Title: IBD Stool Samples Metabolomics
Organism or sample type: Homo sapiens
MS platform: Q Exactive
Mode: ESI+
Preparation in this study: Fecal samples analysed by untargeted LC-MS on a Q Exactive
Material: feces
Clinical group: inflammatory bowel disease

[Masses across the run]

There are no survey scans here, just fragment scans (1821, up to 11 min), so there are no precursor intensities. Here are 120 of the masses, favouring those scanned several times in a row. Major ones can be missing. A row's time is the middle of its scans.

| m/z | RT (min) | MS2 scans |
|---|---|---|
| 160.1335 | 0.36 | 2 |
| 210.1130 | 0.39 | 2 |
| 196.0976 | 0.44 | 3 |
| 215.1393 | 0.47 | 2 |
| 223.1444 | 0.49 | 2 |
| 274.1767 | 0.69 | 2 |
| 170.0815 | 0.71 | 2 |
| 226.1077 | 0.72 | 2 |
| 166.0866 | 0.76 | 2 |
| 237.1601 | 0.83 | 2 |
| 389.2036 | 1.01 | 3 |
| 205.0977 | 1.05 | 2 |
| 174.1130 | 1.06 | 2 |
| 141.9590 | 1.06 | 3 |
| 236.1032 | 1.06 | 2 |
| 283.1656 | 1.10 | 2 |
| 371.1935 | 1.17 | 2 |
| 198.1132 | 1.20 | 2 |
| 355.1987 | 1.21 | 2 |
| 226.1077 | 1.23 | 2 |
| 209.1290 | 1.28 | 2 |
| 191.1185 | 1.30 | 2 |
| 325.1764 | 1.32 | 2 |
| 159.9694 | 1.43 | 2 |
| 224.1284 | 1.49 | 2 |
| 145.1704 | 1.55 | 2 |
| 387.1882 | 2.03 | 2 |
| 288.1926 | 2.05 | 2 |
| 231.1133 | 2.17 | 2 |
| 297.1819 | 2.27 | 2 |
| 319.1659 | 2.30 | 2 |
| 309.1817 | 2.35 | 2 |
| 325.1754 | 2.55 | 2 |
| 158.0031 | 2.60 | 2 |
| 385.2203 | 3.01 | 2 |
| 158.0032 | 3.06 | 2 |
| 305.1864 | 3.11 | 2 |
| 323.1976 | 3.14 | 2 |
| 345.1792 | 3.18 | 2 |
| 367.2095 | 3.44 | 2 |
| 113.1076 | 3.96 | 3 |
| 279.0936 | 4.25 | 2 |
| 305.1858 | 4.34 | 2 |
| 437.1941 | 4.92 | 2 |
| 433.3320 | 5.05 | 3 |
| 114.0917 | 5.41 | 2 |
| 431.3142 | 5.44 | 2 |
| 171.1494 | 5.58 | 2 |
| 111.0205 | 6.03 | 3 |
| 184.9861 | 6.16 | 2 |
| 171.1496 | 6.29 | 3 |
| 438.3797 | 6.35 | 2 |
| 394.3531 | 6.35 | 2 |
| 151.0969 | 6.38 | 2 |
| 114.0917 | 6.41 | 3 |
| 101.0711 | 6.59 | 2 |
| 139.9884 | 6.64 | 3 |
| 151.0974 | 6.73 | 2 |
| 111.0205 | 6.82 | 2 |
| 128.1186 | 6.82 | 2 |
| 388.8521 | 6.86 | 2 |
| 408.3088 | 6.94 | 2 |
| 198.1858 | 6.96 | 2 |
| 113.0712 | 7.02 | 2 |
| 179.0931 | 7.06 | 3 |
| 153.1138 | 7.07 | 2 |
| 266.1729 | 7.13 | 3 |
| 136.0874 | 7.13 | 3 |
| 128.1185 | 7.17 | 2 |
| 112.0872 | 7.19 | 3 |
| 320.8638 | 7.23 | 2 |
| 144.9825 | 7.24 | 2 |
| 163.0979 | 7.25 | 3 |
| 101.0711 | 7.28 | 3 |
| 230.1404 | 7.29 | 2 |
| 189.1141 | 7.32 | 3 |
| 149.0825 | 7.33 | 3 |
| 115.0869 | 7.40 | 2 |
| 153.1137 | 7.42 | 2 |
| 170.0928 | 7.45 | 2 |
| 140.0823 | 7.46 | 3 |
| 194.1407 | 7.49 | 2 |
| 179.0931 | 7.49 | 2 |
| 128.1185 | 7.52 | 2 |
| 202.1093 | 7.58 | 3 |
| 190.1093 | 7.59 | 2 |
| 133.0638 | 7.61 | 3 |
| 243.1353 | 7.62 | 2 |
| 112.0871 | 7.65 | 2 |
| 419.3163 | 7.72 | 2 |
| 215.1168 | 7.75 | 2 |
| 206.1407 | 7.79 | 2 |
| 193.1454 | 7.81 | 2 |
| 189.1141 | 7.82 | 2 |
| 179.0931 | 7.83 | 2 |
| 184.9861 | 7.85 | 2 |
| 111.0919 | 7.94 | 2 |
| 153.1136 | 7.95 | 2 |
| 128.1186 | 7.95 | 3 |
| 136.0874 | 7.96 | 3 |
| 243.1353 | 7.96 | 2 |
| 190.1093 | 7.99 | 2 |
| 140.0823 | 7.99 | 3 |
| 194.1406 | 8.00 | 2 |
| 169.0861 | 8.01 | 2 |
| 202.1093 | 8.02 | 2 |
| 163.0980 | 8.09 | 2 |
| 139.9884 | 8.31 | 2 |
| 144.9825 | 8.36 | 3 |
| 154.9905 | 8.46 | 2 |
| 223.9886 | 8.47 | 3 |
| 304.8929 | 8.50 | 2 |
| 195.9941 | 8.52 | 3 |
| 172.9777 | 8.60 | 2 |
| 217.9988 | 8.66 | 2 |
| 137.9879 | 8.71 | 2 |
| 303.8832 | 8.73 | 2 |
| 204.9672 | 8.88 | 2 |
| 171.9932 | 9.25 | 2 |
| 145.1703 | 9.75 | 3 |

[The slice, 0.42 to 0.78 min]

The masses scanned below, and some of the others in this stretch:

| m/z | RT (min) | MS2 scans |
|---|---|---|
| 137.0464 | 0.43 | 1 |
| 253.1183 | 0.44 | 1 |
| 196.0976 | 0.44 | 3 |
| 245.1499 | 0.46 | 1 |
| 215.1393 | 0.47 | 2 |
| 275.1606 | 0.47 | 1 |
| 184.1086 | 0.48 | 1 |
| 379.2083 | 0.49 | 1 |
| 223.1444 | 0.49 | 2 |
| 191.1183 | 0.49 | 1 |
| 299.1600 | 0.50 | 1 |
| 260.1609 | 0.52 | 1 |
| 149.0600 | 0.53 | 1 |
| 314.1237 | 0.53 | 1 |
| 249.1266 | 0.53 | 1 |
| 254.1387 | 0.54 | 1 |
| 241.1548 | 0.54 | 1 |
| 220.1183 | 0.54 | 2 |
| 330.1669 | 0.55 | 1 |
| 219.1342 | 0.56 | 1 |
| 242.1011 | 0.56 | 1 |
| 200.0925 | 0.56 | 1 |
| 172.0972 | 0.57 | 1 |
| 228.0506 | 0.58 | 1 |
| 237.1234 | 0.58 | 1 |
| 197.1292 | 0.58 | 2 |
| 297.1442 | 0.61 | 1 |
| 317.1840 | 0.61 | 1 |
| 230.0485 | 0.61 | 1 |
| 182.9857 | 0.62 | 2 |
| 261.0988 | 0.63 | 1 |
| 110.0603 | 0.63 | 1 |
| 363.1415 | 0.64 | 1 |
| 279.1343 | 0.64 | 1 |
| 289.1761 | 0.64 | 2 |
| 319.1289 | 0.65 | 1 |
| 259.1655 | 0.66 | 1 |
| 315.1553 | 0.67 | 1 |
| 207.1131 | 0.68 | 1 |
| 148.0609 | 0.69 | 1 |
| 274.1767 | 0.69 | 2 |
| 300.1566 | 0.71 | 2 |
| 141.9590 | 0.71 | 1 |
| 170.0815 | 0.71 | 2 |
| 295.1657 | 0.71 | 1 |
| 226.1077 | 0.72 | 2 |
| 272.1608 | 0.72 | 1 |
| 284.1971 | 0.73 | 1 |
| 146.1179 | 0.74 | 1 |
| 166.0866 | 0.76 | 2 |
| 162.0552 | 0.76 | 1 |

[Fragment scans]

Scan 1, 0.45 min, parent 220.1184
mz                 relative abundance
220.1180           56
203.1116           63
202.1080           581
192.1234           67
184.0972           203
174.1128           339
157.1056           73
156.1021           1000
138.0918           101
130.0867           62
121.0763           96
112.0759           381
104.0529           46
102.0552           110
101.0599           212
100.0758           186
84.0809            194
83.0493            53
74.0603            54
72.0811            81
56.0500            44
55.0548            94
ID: Ion C9H18NO5+, likely [M+H]+ of C9H17NO5; structure open.
Peak assignments: 55.0548 C4H7+ loss of C5H11NO5 | 56.0500 C3H6N+ loss of C6H12O5 | 72.0811 C4H10N+ loss of C5H8O5 | 74.0603 C3H8NO+ loss of C6H10O4 | 83.0493 C5H7O+ loss of C4H11NO4 | 84.0809 C5H10N+ loss of C4H8O5 | 100.0758 C5H10NO+ loss of C4H8O4 | 101.0599 C5H9O2+ loss of C4H9NO3 | 102.0552 C4H8NO2+ loss of C5H10O3 | 112.0759 C6H10NO+ loss of C3H8O4 | 130.0867 C6H12NO2+ loss of C3H6O3 | 138.0918 C8H12NO+ | 156.1021 C8H14NO2+ loss of CH2O2 + H2O | 174.1128 C8H16NO3+ loss of CH2O2 | 184.0972 C9H14NO3+ loss of 2 H2O | 192.1234 C8H18NO4+ loss of CO | 202.1080 C9H16NO4+ loss of H2O | 220.1180 precursor

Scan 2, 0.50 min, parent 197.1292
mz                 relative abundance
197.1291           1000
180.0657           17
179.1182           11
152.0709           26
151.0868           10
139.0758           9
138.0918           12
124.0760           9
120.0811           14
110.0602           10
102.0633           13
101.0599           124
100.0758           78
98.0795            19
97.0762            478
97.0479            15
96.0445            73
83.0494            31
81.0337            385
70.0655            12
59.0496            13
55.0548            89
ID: Tentative composition C10H17N2O2+.
Peak assignments: 55.0548 C4H7+ loss of C6H10N2O2 | 81.0337 C5H5O+ loss of C5H12N2O | 83.0494 C5H7O+ loss of C5H10N2O | 96.0445 C5H6NO+ loss of C5H11NO | 97.0762 C5H9N2+ loss of C5H8O2 | 100.0758 C5H10NO+ loss of C5H7NO | 101.0599 C5H9O2+ loss of C5H8N2 | 152.0709 C8H10NO2+ loss of C2H7N | 197.1291 precursor

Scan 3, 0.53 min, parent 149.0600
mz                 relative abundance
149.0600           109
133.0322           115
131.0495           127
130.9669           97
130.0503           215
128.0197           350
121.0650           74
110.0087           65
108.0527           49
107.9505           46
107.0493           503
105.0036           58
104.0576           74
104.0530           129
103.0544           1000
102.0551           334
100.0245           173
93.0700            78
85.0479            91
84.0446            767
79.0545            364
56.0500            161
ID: Ion C9H9O2+, likely [M+H]+ of C9H8O2; structure open.

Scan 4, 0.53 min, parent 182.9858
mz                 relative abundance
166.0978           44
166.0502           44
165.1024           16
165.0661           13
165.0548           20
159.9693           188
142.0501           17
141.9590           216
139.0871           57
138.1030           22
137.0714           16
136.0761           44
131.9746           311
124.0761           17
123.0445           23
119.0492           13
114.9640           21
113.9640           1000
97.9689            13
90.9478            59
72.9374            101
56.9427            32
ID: Reads as inorganic or metal-containing ion.

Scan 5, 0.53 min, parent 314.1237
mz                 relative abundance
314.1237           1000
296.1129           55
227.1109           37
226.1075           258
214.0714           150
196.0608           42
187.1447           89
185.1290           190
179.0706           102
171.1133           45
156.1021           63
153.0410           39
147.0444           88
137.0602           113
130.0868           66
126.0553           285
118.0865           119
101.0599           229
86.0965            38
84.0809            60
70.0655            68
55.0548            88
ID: Ion C14H20NO7+, likely [M+H]+ of C14H19NO7; structure open. This scan alone may not settle the call.
Chance of each structure for C14H19NO7 [M+H]+: O=C(O)C(Cc1ccc(O)cc1)NCC1(O)OCC(O)C1O (in silico): 9% | O=C(O)C(Cc1ccc(O)cc1)NCC(=O)C(O)C(O)CO (in silico): 4% | not listed: 87%
Peak assignments: 55.0548 C4H7+ | 70.0655 C4H8N+ | 84.0809 C5H10N+ | 86.0965 C5H12N+ | 101.0599 C5H9O2+ | 118.0865 C5H12NO2+ loss of C9H8O5 | 126.0553 C6H8NO2+ loss of C8H12O5 | 130.0868 C6H12NO2+ loss of C8H8O5 | 137.0602 C8H9O2+ loss of C6H11NO5 | 147.0444 C9H7O2+ loss of C5H13NO5 | 156.1021 C8H14NO2+ loss of C6H6O5 | 179.0706 C10H11O3+ loss of C4H9NO4 | 196.0608 C9H10NO4+ loss of C5H10O3 | 214.0714 C9H12NO5+ loss of C5H8O2 | 226.1075 C11H16NO4+ loss of C3H4O3 | 296.1129 C14H18NO6+ loss of H2O | 314.1237 precursor

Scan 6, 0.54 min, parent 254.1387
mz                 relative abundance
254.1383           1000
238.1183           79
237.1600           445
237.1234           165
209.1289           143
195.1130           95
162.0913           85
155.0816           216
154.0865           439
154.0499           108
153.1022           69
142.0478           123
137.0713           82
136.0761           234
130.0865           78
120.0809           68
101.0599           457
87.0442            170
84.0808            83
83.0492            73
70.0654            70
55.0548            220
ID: Tentative composition C13H20NO4+.
Peak assignments: 55.0548 C4H7+ loss of C9H13NO4 | 70.0654 C4H8N+ loss of C9H12O4 | 83.0492 C5H7O+ loss of C8H13NO3 | 84.0808 C5H10N+ loss of C8H10O4 | 87.0442 C4H7O2+ loss of C9H13NO2 | 101.0599 C5H9O2+ loss of C8H11NO2 | 120.0809 C8H10N+ loss of C5H10O4 | 130.0865 C6H12NO2+ loss of C7H8O2 | 136.0761 C8H10NO+ loss of C5H10O3 | 154.0499 C7H8NO3+ loss of C6H12O | 154.0865 C8H12NO2+ loss of C5H8O2 | 162.0913 C10H12NO+ loss of C3H8O3 | 254.1383 precursor

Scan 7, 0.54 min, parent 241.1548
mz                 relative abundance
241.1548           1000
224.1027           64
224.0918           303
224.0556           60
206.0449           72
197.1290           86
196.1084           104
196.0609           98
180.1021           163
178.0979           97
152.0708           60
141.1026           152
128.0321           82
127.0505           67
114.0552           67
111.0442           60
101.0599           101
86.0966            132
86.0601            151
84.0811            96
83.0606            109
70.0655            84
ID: The ion is C12H21N2O3+. This scan alone may not settle the call.
Peak assignments: 70.0655 C4H8N+ loss of C8H13NO3 | 83.0606 C4H7N2+ loss of C8H14O3 | 84.0811 C5H10N+ loss of C7H11NO3 | 86.0601 C4H8NO+ loss of C8H13NO2 | 86.0966 C5H12N+ loss of C7H9NO3 | 101.0599 C5H9O2+ loss of C7H12N2O | 111.0442 C6H7O2+ loss of C6H14N2O | 114.0552 C5H8NO2+ loss of C7H13NO | 127.0505 C5H7N2O2+ loss of C7H14O | 141.1026 C7H13N2O+ loss of C5H8O2 | 152.0708 C8H10NO2+ loss of C4H11NO | 180.1021 C10H14NO2+ loss of C2H7NO | 197.1290 C10H17N2O2+ loss of C2H4O | 241.1548 precursor

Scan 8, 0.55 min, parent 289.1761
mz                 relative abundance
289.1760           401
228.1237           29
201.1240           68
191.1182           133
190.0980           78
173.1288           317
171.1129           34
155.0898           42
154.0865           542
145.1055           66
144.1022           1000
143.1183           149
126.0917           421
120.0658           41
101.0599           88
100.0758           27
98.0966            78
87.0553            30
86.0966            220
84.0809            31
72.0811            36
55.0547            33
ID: Ion C13H25N2O5+, likely [M+H]+ of C13H24N2O5; structure open. Class: Carboxylic acids and derivatives.
Peak assignments: 86.0966 C5H12N+ | 98.0966 C6H12N+ loss of C7H13NO5 | 101.0599 C5H9O2+ loss of C8H16N2O3 | 120.0658 C4H10NO3+ loss of C9H15NO2 | 126.0917 C7H12NO+ loss of C6H13NO4 | 143.1183 C7H15N2O+ loss of C6H10O4 | 144.1022 C7H14NO2+ loss of C6H11NO3 | 154.0865 C8H12NO2+ loss of C5H13NO3 | 173.1288 C8H17N2O2+ loss of C5H8O3 | 191.1182 C11H15N2O+ | 201.1240 C9H17N2O3+ loss of C4H8O2 | 289.1760 precursor

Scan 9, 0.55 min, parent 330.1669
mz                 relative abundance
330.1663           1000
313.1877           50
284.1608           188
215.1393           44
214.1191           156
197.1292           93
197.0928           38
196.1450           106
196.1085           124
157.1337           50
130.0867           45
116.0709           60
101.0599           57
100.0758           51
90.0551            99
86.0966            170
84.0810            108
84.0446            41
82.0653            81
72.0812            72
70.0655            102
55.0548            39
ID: Tentative composition C14H24N3O6+.
Peak assignments: 55.0548 C4H7+ | 70.0655 C4H8N+ | 72.0812 C4H10N+ | 82.0653 C5H8N+ | 84.0446 C4H6NO+ | 84.0810 C5H10N+ | 86.0966 C5H12N+ | 90.0551 C3H8NO2+ | 100.0758 C5H10NO+ | 101.0599 C5H9O2+ | 116.0709 C5H10NO2+ | 130.0867 C6H12NO2+ | 157.1337 C8H17N2O+ loss of C6H7NO5 | 196.1085 C9H14N3O2+ loss of C5H10O4 | 196.1450 C10H18N3O+ loss of C4H6O5 | 197.0928 C9H13N2O3+ loss of C5H11NO3 | 197.1292 C10H17N2O2+ loss of C4H7NO4 | 214.1191 C9H16N3O3+ loss of C5H8O3 | 215.1393 C10H19N2O3+ loss of C4H5NO3 | 284.1608 C13H22N3O4+ loss of CH2O2 | 330.1663 precursor

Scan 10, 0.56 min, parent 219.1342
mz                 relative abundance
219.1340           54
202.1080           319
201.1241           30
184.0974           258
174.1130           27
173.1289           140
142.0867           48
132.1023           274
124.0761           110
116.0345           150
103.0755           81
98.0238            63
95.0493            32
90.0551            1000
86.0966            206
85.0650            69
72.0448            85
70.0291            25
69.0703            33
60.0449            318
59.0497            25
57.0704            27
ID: Ion C9H19N2O4+, likely [M+H]+ of C9H18N2O4; structure open. Class: Carboxylic acids and derivatives.
Chance of each structure for C9H18N2O4 [M+H]+: Pantothenamide, CC(C)(CO)C(O)C(=O)NCCC(N)=O: 47% | CC(C)(CN)C(O)C(=O)NCCC(=O)O: 4% | not listed: 49%
Peak assignments: 60.0449 C2H6NO+ loss of C7H13NO3 | 72.0448 C3H6NO+ loss of C6H13NO3 | 85.0650 C5H9O+ loss of C4H10N2O3 | 86.0966 C5H12N+ loss of C4H7NO4 | 90.0551 C3H8NO2+ loss of C6H11NO2 | 98.0238 C4H4NO2+ | 103.0755 C5H11O2+ loss of C4H8N2O2 | 116.0345 C4H6NO3+ loss of C5H13NO | 124.0761 C7H10NO+ | 132.1023 C6H14NO2+ loss of C3H5NO2 | 142.0867 C7H12NO2+ loss of C2H7NO2 | 173.1289 C8H17N2O2+ loss of CH2O2 | 184.0974 C9H14NO3+ loss of H2O + NH3 | 202.1080 C9H16NO4+ loss of NH3 | 219.1340 precursor

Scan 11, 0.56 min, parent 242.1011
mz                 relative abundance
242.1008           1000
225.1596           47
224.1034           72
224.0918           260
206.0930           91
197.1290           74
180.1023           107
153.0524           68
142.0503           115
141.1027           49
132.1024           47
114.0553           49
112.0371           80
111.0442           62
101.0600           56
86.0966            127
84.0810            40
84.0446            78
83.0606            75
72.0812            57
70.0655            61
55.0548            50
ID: Comes out with scan 1, and together they fit one molecule, C9H17NO5, as [M+H]+ there and [M+Na]+ here. The ion is then C9H17NNaO5+.
Chance of each structure for C9H17NO5 [M+Na]+: pantothenic acid, CC(C)(CO)C(O)C(=O)NCCC(=O)O: 27% | not listed: 73%
Peak assignments: 55.0548 C4H7+ loss of C5H10NNaO5 | 70.0655 C4H8N+ loss of C5H9NaO5 | 72.0812 C4H10N+ loss of C5H7NaO5 | 84.0446 C4H6NO+ loss of C5H11NaO4 | 84.0810 C5H10N+ loss of C4H7NaO5 | 86.0966 C5H12N+ loss of C4H5NaO5 | 101.0600 C5H9O2+ loss of C4H8NNaO3 | 111.0442 C6H7O2+ | 112.0371 C3H7NNaO2+ loss of C6H10O3 | 114.0553 C5H8NO2+ loss of C4H9NaO3 | 132.1024 C6H14NO2+ loss of C3H3NaO3 | 142.0503 C6H8NO3+ | 153.0524 C6H10NaO3+ loss of C3H7NO2 | 242.1008 precursor

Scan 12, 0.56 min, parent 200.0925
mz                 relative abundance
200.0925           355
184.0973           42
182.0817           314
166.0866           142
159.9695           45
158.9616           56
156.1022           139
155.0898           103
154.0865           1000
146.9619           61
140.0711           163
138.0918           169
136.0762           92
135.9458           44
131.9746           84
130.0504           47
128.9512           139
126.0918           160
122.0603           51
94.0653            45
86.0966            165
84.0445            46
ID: Tentative composition C9H14NO4+.
Peak assignments: 84.0445 C4H6NO+ loss of C5H8O3 | 86.0966 C5H12N+ loss of C4H2O4 | 94.0653 C6H8N+ loss of C3H6O4 | 122.0603 C7H8NO+ loss of C2H6O3 | 126.0918 C7H12NO+ loss of C2H2O3 | 130.0504 C5H8NO3+ loss of C4H6O | 136.0762 C8H10NO+ loss of CH2O2 + H2O | 138.0918 C8H12NO+ loss of CH2O3 | 140.0711 C7H10NO2+ loss of C2H4O2 | 154.0865 C8H12NO2+ loss of CH2O2 | 156.1022 C8H14NO2+ loss of CO2 | 182.0817 C9H12NO3+ loss of H2O | 200.0925 precursor

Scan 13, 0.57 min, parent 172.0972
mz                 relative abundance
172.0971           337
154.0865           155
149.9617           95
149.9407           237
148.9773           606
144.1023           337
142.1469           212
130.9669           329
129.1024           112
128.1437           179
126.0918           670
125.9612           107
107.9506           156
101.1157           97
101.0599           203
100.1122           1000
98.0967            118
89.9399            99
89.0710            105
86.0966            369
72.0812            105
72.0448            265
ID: The ion is C8H14NO3+.
Peak assignments: 72.0448 C3H6NO+ loss of C5H8O2 | 72.0812 C4H10N+ loss of C4H4O3 | 86.0966 C5H12N+ loss of C3H2O3 | 98.0967 C6H12N+ loss of C2H2O3 | 100.1122 C6H14N+ loss of C2O3 | 101.0599 C5H9O2+ loss of C3H5NO | 126.0918 C7H12NO+ loss of CH2O2 | 144.1023 C7H14NO2+ loss of CO | 154.0865 C8H12NO2+ loss of H2O | 172.0971 precursor

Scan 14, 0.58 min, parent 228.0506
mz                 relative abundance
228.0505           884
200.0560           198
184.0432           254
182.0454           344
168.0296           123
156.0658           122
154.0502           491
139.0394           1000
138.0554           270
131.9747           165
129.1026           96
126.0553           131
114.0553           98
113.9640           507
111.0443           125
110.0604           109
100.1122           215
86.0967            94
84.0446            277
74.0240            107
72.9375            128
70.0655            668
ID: Ion C9H10NO6+, likely [M+H]+ of C9H9NO6; structure open.
Peak assignments: 74.0240 C2H4NO2+ loss of C7H6O4 | 84.0446 C4H6NO+ loss of C5H4O5 | 110.0604 C6H8NO+ loss of C3H2O5 | 111.0443 C6H7O2+ loss of C3H3NO4 | 114.0553 C5H8NO2+ loss of C4H2O4 | 126.0553 C6H8NO2+ loss of C3H2O4 | 138.0554 C7H8NO2+ loss of C2H2O4 | 139.0394 C7H7O3+ loss of C2H3NO3 | 154.0502 C7H8NO3+ loss of C2H2O3 | 156.0658 C7H10NO3+ loss of C2O3 | 168.0296 C7H6NO4+ loss of C2H4O2 | 182.0454 C8H8NO4+ loss of CH2O2 | 200.0560 C8H10NO5+ loss of CO | 228.0505 precursor

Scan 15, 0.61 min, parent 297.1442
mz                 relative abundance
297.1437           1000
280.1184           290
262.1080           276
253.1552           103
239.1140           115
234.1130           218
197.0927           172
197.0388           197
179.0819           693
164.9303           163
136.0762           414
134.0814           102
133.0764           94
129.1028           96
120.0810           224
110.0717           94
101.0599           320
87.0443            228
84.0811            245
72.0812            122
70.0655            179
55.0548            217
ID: Level 4: C14H20N2O5 | [M+H]+.
Peak assignments: 55.0548 C4H7+ | 70.0655 C4H8N+ | 72.0812 C4H10N+ | 84.0811 C5H10N+ | 87.0443 C4H7O2+ | 101.0599 C5H9O2+ loss of C9H12N2O3 | 120.0810 C8H10N+ loss of C6H11NO5 | 129.1028 C6H13N2O+ loss of C8H8O4 | 133.0764 C8H9N2+ loss of C6H12O5 | 134.0814 C5H12NO3+ loss of C9H9NO2 | 136.0762 C8H10NO+ loss of C6H11NO4 | 179.0819 C9H11N2O2+ loss of C5H10O3 | 197.0927 C9H13N2O3+ loss of C5H8O2 | 234.1130 C13H16NO3+ loss of CH5NO2 | 253.1552 C13H21N2O3+ loss of CO2 | 262.1080 C14H16NO4+ loss of H2O + NH3 | 280.1184 C14H18NO5+ loss of NH3 | 297.1437 precursor

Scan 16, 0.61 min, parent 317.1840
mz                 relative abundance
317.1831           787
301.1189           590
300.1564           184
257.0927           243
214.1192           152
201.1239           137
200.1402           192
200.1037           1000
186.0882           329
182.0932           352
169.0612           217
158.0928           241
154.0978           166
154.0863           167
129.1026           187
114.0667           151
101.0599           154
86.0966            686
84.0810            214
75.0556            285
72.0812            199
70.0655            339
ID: Ion C13H25N4O5+, likely [M+H]+ of C13H24N4O5; structure open.
Peak assignments: 70.0655 C4H8N+ | 72.0812 C4H10N+ | 75.0556 C2H7N2O+ | 84.0810 C5H10N+ | 86.0966 C5H12N+ | 101.0599 C5H9O2+ | 114.0667 C4H8N3O+ | 129.1026 C6H13N2O+ loss of C7H12N2O4 | 154.0863 C8H12NO2+ loss of C5H13N3O3 | 154.0978 C7H12N3O+ loss of C6H13NO4 | 158.0928 C6H12N3O2+ loss of C7H13NO3 | 169.0612 C7H9N2O3+ loss of C6H16N2O2 | 182.0932 C8H12N3O2+ loss of C5H13NO3 | 186.0882 C7H12N3O3+ loss of C6H13NO2 | 200.1037 C8H14N3O3+ loss of C5H11NO2 | 200.1402 C9H18N3O2+ loss of C4H7NO3 | 201.1239 C9H17N2O3+ loss of C4H8N2O2 | 214.1192 C9H16N3O3+ loss of C4H9NO2 | 300.1564 C13H22N3O5+ loss of NH3 | 317.1831 precursor

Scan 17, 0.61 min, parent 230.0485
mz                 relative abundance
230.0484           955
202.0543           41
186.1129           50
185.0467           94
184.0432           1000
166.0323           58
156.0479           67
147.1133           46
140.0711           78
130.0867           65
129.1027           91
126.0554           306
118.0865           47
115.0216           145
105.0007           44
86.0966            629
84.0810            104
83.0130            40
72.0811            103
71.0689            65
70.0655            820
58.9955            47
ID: Ion C9H12NO4S+, likely [M+H]+ of C9H11NO4S; structure open. Class: Carboxylic acids and derivatives.
Chance of each structure for C9H11NO4S [M+H]+: CC1=C(C)C(=O)N(C(CS)C(=O)O)C1=O (in silico): 7% | CC1=C(O)C(=O)C2(C)SCC(C(=O)O)N12: 5% | not listed: 88%
Peak assignments: 58.9955 C2H3S+ loss of C7H9NO4 | 70.0655 C4H8N+ loss of C5H4O4S | 84.0810 C5H10N+ loss of C4H2O4S | 105.0007 C3H5O2S+ loss of C6H7NO2 | 115.0216 C5H7OS+ loss of C4H5NO3 | 126.0554 C6H8NO2+ loss of C3H4O2S | 130.0867 C6H12NO2+ loss of C3O2S | 140.0711 C7H10NO2+ loss of C2H2O2S | 156.0479 C7H10NOS+ loss of C2H2O3 | 166.0323 C8H8NOS+ loss of CH2O2 + H2O | 184.0432 C8H10NO2S+ loss of CH2O2 | 202.0543 C8H12NO3S+ loss of CO | 230.0484 precursor

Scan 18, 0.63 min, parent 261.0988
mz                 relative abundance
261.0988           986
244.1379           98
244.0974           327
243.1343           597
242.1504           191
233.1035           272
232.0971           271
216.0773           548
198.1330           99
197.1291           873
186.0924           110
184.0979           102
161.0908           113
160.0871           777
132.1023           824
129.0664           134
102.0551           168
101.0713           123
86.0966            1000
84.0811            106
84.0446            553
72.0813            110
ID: Precursor loses CO to 233.1035, CH3NO to 216.0773. Small ions: 160.0871 C9H10N3+, 132.1023 C6H14NO2+, 129.0664 C5H9N2O2+, 102.0551 C4H8NO2+, 101.0713 C4H9N2O+, 86.0966 C5H12N+, 84.0811 C5H10N+, 84.0446 C4H6NO+, 72.0813 C4H10N+. Often a marker: 86.0966 (leucine or isoleucine immonium), 84.0446 (glutamate or glutamine fragment); isomers are possible.

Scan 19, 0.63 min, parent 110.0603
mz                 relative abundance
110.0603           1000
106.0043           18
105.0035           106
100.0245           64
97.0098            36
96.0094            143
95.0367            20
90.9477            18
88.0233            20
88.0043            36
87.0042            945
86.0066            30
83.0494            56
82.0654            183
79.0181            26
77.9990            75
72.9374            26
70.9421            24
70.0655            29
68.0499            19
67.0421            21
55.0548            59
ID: Tentative composition C6H8NO+. This scan alone may not settle the call. Much of the strong signal is not assigned to this ion.

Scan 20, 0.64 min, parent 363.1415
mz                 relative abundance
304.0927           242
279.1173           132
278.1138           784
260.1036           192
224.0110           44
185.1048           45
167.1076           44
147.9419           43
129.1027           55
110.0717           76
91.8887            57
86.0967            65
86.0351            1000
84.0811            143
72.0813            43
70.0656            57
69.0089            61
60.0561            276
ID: Small ions: 129.1027 C6H13N2O+, 110.0717 C5H8N3+, 86.0967 C5H12N+, 84.0811 C5H10N+, 70.0656 C4H8N+, 69.0089 C2HN2O+. Tentative formulas, best first: C15H19N6O5+ 0.40.

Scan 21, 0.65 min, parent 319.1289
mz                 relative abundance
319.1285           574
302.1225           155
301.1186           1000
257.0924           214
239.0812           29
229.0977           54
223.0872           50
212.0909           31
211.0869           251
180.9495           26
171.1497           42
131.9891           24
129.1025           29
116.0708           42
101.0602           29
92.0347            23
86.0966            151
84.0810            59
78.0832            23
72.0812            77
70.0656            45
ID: Ion C16H19N2O5+, likely [M+H]+ of C16H18N2O5; structure open. This scan alone may not settle the call.
Peak assignments: 70.0656 C4H8N+ | 72.0812 C4H10N+ | 84.0810 C5H10N+ | 86.0966 C5H12N+ | 116.0708 C5H10NO2+ | 211.0869 C13H11N2O+ loss of C3H8O4 | 223.0872 C14H11N2O+ | 229.0977 C13H13N2O2+ loss of C3H6O3 | 257.0924 C14H13N2O3+ loss of C2H6O2 | 301.1186 C16H17N2O4+ loss of H2O | 319.1285 precursor

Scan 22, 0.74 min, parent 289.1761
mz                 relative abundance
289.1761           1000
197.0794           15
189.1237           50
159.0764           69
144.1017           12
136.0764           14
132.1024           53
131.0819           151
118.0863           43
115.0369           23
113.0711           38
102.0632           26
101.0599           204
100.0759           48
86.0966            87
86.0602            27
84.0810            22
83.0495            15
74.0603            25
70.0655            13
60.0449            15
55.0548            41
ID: The ion is C13H25N2O5+. Class: Carboxylic acids and derivatives.
Peak assignments: 55.0548 C4H7+ | 60.0449 C2H6NO+ | 70.0655 C4H8N+ | 74.0603 C3H8NO+ | 83.0495 C5H7O+ | 84.0810 C5H10N+ | 86.0602 C4H8NO+ | 86.0966 C5H12N+ | 100.0759 C5H10NO+ loss of C8H15NO4 | 101.0599 C5H9O2+ loss of C8H16N2O3 | 113.0711 C5H9N2O+ loss of C8H16O4 | 118.0863 C5H12NO2+ loss of C8H13NO3 | 131.0819 C5H11N2O2+ loss of C8H14O3 | 132.1024 C6H14NO2+ loss of C7H11NO3 | 136.0764 C8H10NO+ | 144.1017 C7H14NO2+ loss of C6H11NO3 | 159.0764 C6H11N2O3+ loss of C7H14O2 | 189.1237 C8H17N2O3+ loss of C5H8O2 | 289.1761 precursor

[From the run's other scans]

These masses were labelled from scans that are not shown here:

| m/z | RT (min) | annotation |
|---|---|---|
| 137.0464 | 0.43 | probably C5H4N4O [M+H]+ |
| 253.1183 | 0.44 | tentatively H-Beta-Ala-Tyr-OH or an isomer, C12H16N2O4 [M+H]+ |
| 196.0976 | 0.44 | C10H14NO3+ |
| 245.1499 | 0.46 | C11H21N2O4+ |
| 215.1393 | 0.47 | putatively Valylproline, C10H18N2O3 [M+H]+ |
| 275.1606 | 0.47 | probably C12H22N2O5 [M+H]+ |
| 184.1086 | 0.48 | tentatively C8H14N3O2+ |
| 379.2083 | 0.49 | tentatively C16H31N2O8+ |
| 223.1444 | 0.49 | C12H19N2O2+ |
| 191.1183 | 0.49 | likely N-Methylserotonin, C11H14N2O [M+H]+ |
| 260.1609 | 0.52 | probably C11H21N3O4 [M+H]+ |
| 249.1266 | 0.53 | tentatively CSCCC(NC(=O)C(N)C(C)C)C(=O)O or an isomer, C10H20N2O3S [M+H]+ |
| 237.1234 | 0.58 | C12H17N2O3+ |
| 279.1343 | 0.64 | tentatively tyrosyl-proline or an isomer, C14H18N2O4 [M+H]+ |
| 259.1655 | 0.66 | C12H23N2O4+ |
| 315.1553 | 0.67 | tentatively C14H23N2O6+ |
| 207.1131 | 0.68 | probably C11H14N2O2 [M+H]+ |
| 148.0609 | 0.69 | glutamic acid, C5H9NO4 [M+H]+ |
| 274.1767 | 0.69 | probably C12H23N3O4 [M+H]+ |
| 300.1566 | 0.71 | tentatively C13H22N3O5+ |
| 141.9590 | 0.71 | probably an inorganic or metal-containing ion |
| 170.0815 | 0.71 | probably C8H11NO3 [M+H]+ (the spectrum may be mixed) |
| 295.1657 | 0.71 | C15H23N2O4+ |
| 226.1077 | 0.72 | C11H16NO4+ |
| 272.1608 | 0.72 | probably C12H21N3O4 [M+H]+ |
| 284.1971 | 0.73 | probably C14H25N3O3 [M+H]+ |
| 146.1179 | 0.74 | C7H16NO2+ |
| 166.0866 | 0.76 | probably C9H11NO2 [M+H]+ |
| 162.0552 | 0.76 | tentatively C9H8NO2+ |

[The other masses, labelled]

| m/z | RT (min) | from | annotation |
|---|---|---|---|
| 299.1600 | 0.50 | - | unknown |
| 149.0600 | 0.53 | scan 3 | probably C9H8O2 [M+H]+ |
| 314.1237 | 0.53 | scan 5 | probably C14H19NO7 [M+H]+ |
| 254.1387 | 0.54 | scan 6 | tentatively C13H20NO4+ |
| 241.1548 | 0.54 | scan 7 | probably C12H21N2O3+ |
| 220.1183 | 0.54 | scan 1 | probably C9H17NO5 [M+H]+ |
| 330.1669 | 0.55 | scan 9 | tentatively C14H24N3O6+ |
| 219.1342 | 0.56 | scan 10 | probably C9H18N2O4 [M+H]+ |
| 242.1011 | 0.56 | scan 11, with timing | probably [M+Na]+ of the molecule that gives 220.1183 (C9H17NO5) |
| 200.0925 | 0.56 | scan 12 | tentatively C9H14NO4+ |
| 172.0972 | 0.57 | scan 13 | C8H14NO3+ |
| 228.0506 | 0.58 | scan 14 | probably C9H9NO6 [M+H]+ |
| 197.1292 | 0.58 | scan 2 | tentatively C10H17N2O2+ |
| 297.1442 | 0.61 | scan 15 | probably C14H20N2O5 [M+H]+ |
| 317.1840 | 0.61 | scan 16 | probably C13H24N4O5 [M+H]+ |
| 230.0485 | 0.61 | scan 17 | probably C9H11NO4S [M+H]+ |
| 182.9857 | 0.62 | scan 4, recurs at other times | probably an inorganic or metal-containing ion (perhaps background, or a peak's tail) |
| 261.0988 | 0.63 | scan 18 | unknown |
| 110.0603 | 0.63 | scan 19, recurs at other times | tentatively C6H8NO+ (the spectrum may be mixed) (perhaps background, or a peak's tail) |
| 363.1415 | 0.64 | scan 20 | unknown |
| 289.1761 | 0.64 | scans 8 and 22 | probably C13H24N2O5 [M+H]+ |
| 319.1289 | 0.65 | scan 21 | probably C16H18N2O5 [M+H]+ |

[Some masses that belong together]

- At 0.54 min, 2 masses probably come from one molecule, C9H17NO5: 220.1183 [M+H]+ and 242.1011 [M+Na]+.